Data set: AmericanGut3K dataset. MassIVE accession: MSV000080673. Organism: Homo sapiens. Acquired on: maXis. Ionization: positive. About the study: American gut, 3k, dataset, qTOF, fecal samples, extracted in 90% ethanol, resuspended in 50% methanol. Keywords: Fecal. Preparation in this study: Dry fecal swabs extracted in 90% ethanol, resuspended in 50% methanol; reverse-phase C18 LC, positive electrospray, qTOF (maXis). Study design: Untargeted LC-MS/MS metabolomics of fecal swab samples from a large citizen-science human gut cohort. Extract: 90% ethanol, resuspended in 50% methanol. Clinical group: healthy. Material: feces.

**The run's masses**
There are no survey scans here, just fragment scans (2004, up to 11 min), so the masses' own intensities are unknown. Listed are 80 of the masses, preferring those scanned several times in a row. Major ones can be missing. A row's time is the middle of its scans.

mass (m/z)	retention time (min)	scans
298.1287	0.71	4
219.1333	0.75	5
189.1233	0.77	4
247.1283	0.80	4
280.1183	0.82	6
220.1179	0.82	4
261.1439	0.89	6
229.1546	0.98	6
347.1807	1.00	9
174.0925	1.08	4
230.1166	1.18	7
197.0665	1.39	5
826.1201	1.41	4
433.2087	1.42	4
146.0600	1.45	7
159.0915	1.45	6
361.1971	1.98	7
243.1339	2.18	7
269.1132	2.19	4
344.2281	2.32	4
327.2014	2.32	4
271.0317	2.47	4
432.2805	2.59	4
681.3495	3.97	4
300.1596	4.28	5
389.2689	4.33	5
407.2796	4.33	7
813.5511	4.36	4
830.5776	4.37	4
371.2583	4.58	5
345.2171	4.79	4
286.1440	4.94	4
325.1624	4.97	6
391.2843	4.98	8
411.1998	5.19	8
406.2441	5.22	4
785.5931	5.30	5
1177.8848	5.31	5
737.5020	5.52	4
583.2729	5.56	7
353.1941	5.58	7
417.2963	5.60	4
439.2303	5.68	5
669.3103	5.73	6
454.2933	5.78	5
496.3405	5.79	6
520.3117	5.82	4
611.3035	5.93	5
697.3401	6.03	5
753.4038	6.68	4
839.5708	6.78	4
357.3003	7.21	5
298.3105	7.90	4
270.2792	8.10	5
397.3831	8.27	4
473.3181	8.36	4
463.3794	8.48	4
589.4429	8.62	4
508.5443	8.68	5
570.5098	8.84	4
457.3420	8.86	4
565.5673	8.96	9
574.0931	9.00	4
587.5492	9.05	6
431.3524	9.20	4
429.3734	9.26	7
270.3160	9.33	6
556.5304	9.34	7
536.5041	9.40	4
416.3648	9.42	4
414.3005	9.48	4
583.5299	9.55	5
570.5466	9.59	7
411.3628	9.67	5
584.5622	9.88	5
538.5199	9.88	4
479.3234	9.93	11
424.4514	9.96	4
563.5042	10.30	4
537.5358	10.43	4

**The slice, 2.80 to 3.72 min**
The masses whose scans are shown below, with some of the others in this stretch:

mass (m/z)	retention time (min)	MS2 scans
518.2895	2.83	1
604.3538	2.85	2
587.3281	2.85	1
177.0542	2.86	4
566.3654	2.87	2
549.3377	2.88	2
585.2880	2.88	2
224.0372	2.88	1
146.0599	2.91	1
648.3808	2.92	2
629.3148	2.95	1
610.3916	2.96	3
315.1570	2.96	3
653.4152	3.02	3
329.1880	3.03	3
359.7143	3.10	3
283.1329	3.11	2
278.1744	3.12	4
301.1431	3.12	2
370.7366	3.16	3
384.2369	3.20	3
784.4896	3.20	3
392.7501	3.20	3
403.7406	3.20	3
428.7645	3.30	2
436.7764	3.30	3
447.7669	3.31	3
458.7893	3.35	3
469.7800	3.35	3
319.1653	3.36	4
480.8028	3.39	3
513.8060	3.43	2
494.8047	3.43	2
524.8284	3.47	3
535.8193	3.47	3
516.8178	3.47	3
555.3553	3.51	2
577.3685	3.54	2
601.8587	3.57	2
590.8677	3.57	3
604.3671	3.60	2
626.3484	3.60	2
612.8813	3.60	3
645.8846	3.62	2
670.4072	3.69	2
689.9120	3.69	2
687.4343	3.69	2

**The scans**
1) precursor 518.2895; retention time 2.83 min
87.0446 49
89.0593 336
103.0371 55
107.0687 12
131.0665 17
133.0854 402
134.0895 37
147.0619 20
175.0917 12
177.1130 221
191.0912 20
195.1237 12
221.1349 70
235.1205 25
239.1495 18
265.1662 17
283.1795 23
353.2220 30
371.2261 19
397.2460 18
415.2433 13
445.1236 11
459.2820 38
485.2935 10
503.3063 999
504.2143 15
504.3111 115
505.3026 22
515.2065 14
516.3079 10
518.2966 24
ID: Fragments with one fitting formula: 133.0854 C6H13O3+, 89.0593 C4H9O2+.

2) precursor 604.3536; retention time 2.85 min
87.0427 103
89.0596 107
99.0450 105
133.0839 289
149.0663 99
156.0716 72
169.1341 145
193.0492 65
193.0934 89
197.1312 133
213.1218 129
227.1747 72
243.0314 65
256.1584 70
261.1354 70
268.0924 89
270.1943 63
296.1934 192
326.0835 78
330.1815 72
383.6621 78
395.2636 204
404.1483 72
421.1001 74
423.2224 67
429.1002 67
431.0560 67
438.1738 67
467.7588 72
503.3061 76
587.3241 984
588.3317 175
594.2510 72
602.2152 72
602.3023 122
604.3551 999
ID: Losses from the precursor: NH3 to 587.3241. Likely formula C26H50O14 ([M+NH4]+, ion C26H54NO14+). This scan alone may not settle the call.

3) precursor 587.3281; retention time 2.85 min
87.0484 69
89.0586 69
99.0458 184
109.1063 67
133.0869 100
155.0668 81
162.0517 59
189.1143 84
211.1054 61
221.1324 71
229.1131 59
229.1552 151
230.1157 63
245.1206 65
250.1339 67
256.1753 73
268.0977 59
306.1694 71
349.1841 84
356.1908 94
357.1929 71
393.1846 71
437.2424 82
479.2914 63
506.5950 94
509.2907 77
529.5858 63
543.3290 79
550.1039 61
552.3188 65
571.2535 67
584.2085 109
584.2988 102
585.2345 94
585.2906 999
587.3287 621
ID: Elutes with scan 2, and the two masses fit one molecule, C26H50O14, as [M+NH4]+ there and [M+H]+ here. The ion is then C26H51O14+.

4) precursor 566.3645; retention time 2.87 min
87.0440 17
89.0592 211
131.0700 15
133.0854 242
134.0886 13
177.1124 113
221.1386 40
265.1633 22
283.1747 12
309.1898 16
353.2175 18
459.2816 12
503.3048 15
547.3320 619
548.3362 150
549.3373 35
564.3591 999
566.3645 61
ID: Fragments with one fitting formula: 133.0854 C6H13O3+, 89.0592 C4H9O2+.

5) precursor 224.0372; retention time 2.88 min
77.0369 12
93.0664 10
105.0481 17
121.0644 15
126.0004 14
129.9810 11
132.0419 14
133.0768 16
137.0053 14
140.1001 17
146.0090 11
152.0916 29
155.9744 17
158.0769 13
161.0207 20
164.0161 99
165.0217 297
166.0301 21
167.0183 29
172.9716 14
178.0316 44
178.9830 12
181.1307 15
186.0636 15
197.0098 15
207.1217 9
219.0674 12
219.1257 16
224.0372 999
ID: Losses from the precursor: CH2O2 to 178.0316, C2H4O2 to 164.0161. Tentative composition C10H10NO3S+.

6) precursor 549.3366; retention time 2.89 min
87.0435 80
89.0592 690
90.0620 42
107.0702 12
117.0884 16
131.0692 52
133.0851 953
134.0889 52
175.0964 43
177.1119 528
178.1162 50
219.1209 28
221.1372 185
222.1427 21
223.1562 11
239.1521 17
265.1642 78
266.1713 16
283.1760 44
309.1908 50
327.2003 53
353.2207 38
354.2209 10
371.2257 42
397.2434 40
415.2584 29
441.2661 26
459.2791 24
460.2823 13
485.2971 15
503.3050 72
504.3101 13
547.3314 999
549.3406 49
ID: Fragments with one fitting formula: 89.0592 C4H9O2+, 87.0435 C4H7O2+.

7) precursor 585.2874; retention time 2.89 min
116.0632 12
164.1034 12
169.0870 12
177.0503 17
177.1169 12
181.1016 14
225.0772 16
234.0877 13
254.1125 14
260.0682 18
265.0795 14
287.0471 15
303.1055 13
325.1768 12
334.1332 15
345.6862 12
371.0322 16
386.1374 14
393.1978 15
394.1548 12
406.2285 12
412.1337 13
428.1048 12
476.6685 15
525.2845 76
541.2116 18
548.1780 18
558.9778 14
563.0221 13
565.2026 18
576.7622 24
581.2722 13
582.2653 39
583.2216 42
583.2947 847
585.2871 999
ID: Tentative composition C24H50KO13+. This scan alone may not settle the call.

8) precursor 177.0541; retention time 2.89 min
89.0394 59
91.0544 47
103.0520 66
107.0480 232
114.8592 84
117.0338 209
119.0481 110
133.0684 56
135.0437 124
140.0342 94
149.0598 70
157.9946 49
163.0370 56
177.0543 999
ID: Losses from the precursor: CO to 149.0598, C2H2O to 135.0437, C2H4O2 to 117.0338, C3H2O3 to 91.0544. Likely formula C10H8O3 ([M+H]+, ion C10H9O3+).

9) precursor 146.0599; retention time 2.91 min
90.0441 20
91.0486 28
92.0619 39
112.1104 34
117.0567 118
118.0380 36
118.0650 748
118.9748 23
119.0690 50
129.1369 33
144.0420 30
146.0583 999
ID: Losses from the precursor: CO to 118.0650. Ion formula C9H8NO+; adduct and structure open. This scan alone may not settle the call.

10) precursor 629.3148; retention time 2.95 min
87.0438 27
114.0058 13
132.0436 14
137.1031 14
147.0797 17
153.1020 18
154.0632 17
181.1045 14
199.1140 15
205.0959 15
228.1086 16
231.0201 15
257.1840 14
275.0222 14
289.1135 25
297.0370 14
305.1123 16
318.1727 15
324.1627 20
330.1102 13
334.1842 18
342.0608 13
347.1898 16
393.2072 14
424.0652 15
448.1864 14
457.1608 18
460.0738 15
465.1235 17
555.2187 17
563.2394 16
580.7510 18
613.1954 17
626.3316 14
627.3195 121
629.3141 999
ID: Fragments with one fitting formula: 153.1020 C8H13N2O+, 87.0438 C4H7O2+.

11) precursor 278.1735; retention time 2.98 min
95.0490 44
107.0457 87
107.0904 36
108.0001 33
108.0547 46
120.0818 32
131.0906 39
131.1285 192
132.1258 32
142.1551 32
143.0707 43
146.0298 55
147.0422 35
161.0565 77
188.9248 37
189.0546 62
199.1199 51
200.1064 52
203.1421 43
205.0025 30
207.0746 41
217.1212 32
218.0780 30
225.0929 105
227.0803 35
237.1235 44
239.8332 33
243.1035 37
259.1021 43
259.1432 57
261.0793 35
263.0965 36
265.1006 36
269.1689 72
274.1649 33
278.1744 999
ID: Losses from the precursor: C2H5NO2 to 203.1421. Tentative composition C16H24NO3+. This scan alone may not settle the call.

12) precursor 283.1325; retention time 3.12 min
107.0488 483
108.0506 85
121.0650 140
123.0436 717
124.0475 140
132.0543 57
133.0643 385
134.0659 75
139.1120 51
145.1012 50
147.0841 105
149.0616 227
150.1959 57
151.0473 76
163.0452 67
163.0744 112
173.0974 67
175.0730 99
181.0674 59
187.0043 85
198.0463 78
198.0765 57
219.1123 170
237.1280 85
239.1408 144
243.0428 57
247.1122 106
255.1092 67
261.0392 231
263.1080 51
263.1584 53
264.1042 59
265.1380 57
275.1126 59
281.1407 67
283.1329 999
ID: [M+H]+ of C18H18O3; best candidate, uncertain: Oc1ccc(C2Oc3ccc(O)cc3C3CCCC32)cc1.
Possible structures for C18H18O3 [M+H]+ (probability):
- Oc1ccc(C2Oc3ccc(O)cc3C3CCCC32)cc1 (0.56)
- Oc1cccc(C2Oc3ccc(O)cc3C3CCCC32)c1 (0.06)
- Oc1ccc(C2Oc3cc(O)ccc3C3CCCC32)cc1 (0.05)
- none of these (0.33)

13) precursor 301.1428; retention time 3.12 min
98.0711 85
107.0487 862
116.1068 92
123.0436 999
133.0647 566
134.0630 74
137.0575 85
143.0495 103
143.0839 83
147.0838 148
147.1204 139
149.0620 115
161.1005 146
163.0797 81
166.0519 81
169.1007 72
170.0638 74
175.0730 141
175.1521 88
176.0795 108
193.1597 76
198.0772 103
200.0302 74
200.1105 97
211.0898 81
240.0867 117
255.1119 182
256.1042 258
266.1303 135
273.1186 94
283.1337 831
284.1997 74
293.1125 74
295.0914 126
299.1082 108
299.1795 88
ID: Ion formula C18H21O4+; adduct and structure open.

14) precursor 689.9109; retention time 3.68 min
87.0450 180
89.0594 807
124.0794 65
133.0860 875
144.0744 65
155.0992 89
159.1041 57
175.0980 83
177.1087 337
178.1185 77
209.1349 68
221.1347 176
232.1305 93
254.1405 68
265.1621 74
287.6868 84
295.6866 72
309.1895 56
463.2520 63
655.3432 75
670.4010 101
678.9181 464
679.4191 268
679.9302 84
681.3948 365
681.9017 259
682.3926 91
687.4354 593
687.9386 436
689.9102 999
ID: Fragments with one fitting formula: 133.0860 C6H13O3+, 89.0594 C4H9O2+.

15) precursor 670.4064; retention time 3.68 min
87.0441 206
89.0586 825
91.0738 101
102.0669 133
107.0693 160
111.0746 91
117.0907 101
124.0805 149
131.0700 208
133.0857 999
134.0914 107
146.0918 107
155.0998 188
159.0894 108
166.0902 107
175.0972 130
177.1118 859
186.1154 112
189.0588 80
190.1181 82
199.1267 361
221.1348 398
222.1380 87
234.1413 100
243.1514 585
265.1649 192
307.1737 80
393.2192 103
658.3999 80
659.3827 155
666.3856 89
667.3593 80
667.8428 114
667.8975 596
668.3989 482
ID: Fragments with one fitting formula: 146.0918 C5H12N3O2+, 133.0857 C6H13O3+, 131.0700 C6H11O3+, 107.0693 C4H11O3+, 87.0441 C4H7O2+.

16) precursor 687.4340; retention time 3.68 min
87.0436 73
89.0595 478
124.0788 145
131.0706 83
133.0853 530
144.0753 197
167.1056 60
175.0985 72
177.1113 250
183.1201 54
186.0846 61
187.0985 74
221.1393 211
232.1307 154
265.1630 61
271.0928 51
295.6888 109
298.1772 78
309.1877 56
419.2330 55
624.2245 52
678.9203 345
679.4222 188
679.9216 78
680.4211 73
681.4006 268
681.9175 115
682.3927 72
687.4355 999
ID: Fragments with one fitting formula: 133.0853 C6H13O3+, 89.0595 C4H9O2+, 87.0436 C4H7O2+.

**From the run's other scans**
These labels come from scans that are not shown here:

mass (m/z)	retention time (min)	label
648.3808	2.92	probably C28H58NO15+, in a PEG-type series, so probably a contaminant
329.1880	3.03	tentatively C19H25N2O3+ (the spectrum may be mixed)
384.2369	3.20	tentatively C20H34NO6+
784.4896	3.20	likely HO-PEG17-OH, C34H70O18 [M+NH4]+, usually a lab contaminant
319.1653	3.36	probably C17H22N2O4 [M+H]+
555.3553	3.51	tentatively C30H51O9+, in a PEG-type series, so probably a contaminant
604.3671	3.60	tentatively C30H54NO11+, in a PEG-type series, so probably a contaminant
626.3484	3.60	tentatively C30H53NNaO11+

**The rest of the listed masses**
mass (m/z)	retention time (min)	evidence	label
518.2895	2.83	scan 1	unassigned
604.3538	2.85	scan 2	probably C26H50O14 [M+NH4]+, in a PEG-type series, so probably a contaminant
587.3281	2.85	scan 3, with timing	probably [M+H]+ of the molecule that gives 604.3538 (C26H50O14), in a PEG-type series, so probably a contaminant
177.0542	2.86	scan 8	probably C10H8O3 [M+H]+
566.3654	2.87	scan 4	unassigned
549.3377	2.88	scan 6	unassigned
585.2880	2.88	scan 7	tentatively C24H50KO13+, in a PEG-type series, so probably a contaminant
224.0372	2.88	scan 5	tentatively C10H10NO3S+
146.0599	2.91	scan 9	probably C9H8NO+
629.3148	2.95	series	probably a PEG-type polymer or detergent, in a series with steps of C2H4O
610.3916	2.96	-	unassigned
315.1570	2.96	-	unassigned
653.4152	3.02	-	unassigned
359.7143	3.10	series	probably a PEG-type polymer or detergent, in a series with steps of C2H4O
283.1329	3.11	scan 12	tentatively Oc1ccc(C2Oc3ccc(O)cc3C3CCCC32)cc1, C18H18O3 [M+H]+
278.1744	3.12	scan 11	tentatively C16H24NO3+
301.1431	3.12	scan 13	C18H21O4+
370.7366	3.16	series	probably a PEG-type polymer or detergent, in a series with steps of C2H4O
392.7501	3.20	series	probably a PEG-type polymer or detergent, in a series with steps of C2H4O
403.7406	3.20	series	probably a PEG-type polymer or detergent, in a series with steps of C2H4O
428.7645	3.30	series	probably a PEG-type polymer or detergent, in a series with steps of C2H4O
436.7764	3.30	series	probably a PEG-type polymer or detergent, in a series with steps of C2H4O
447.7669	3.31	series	probably a PEG-type polymer or detergent, in a series with steps of C2H4O
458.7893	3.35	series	probably a PEG-type polymer or detergent, in a series with steps of C2H4O
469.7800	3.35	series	probably a PEG-type polymer or detergent, in a series with steps of C2H4O
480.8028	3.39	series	probably a PEG-type polymer or detergent, in a series with steps of C2H4O
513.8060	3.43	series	probably a PEG-type polymer or detergent, in a series with steps of C2H4O
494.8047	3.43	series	probably a PEG-type polymer or detergent, in a series with steps of C2H4O
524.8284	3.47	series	probably a PEG-type polymer or detergent, in a series with steps of C2H4O
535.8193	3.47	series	probably a PEG-type polymer or detergent, in a series with steps of C2H4O
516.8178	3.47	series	probably a PEG-type polymer or detergent, in a series with steps of C2H4O
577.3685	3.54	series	probably a PEG-type polymer or detergent, in a series with steps of C2H4O
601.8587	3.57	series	probably a PEG-type polymer or detergent, in a series with steps of C2H4O
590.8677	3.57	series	probably a PEG-type polymer or detergent, in a series with steps of C2H4O
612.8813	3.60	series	probably a PEG-type polymer or detergent, in a series with steps of C2H4O
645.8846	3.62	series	probably a PEG-type polymer or detergent, in a series with steps of C2H4O
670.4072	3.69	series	probably a PEG-type polymer or detergent, in a series with steps of C2H4O
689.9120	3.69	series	probably a PEG-type polymer or detergent, in a series with steps of C2H4O
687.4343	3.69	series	probably a PEG-type polymer or detergent, in a series with steps of C2H4O

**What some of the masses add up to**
- At 2.85 min, 2 masses probably come from one molecule, C26H50O14, in a PEG-type series, so probably a contaminant: 604.3538 [M+NH4]+ and 587.3281 [M+H]+.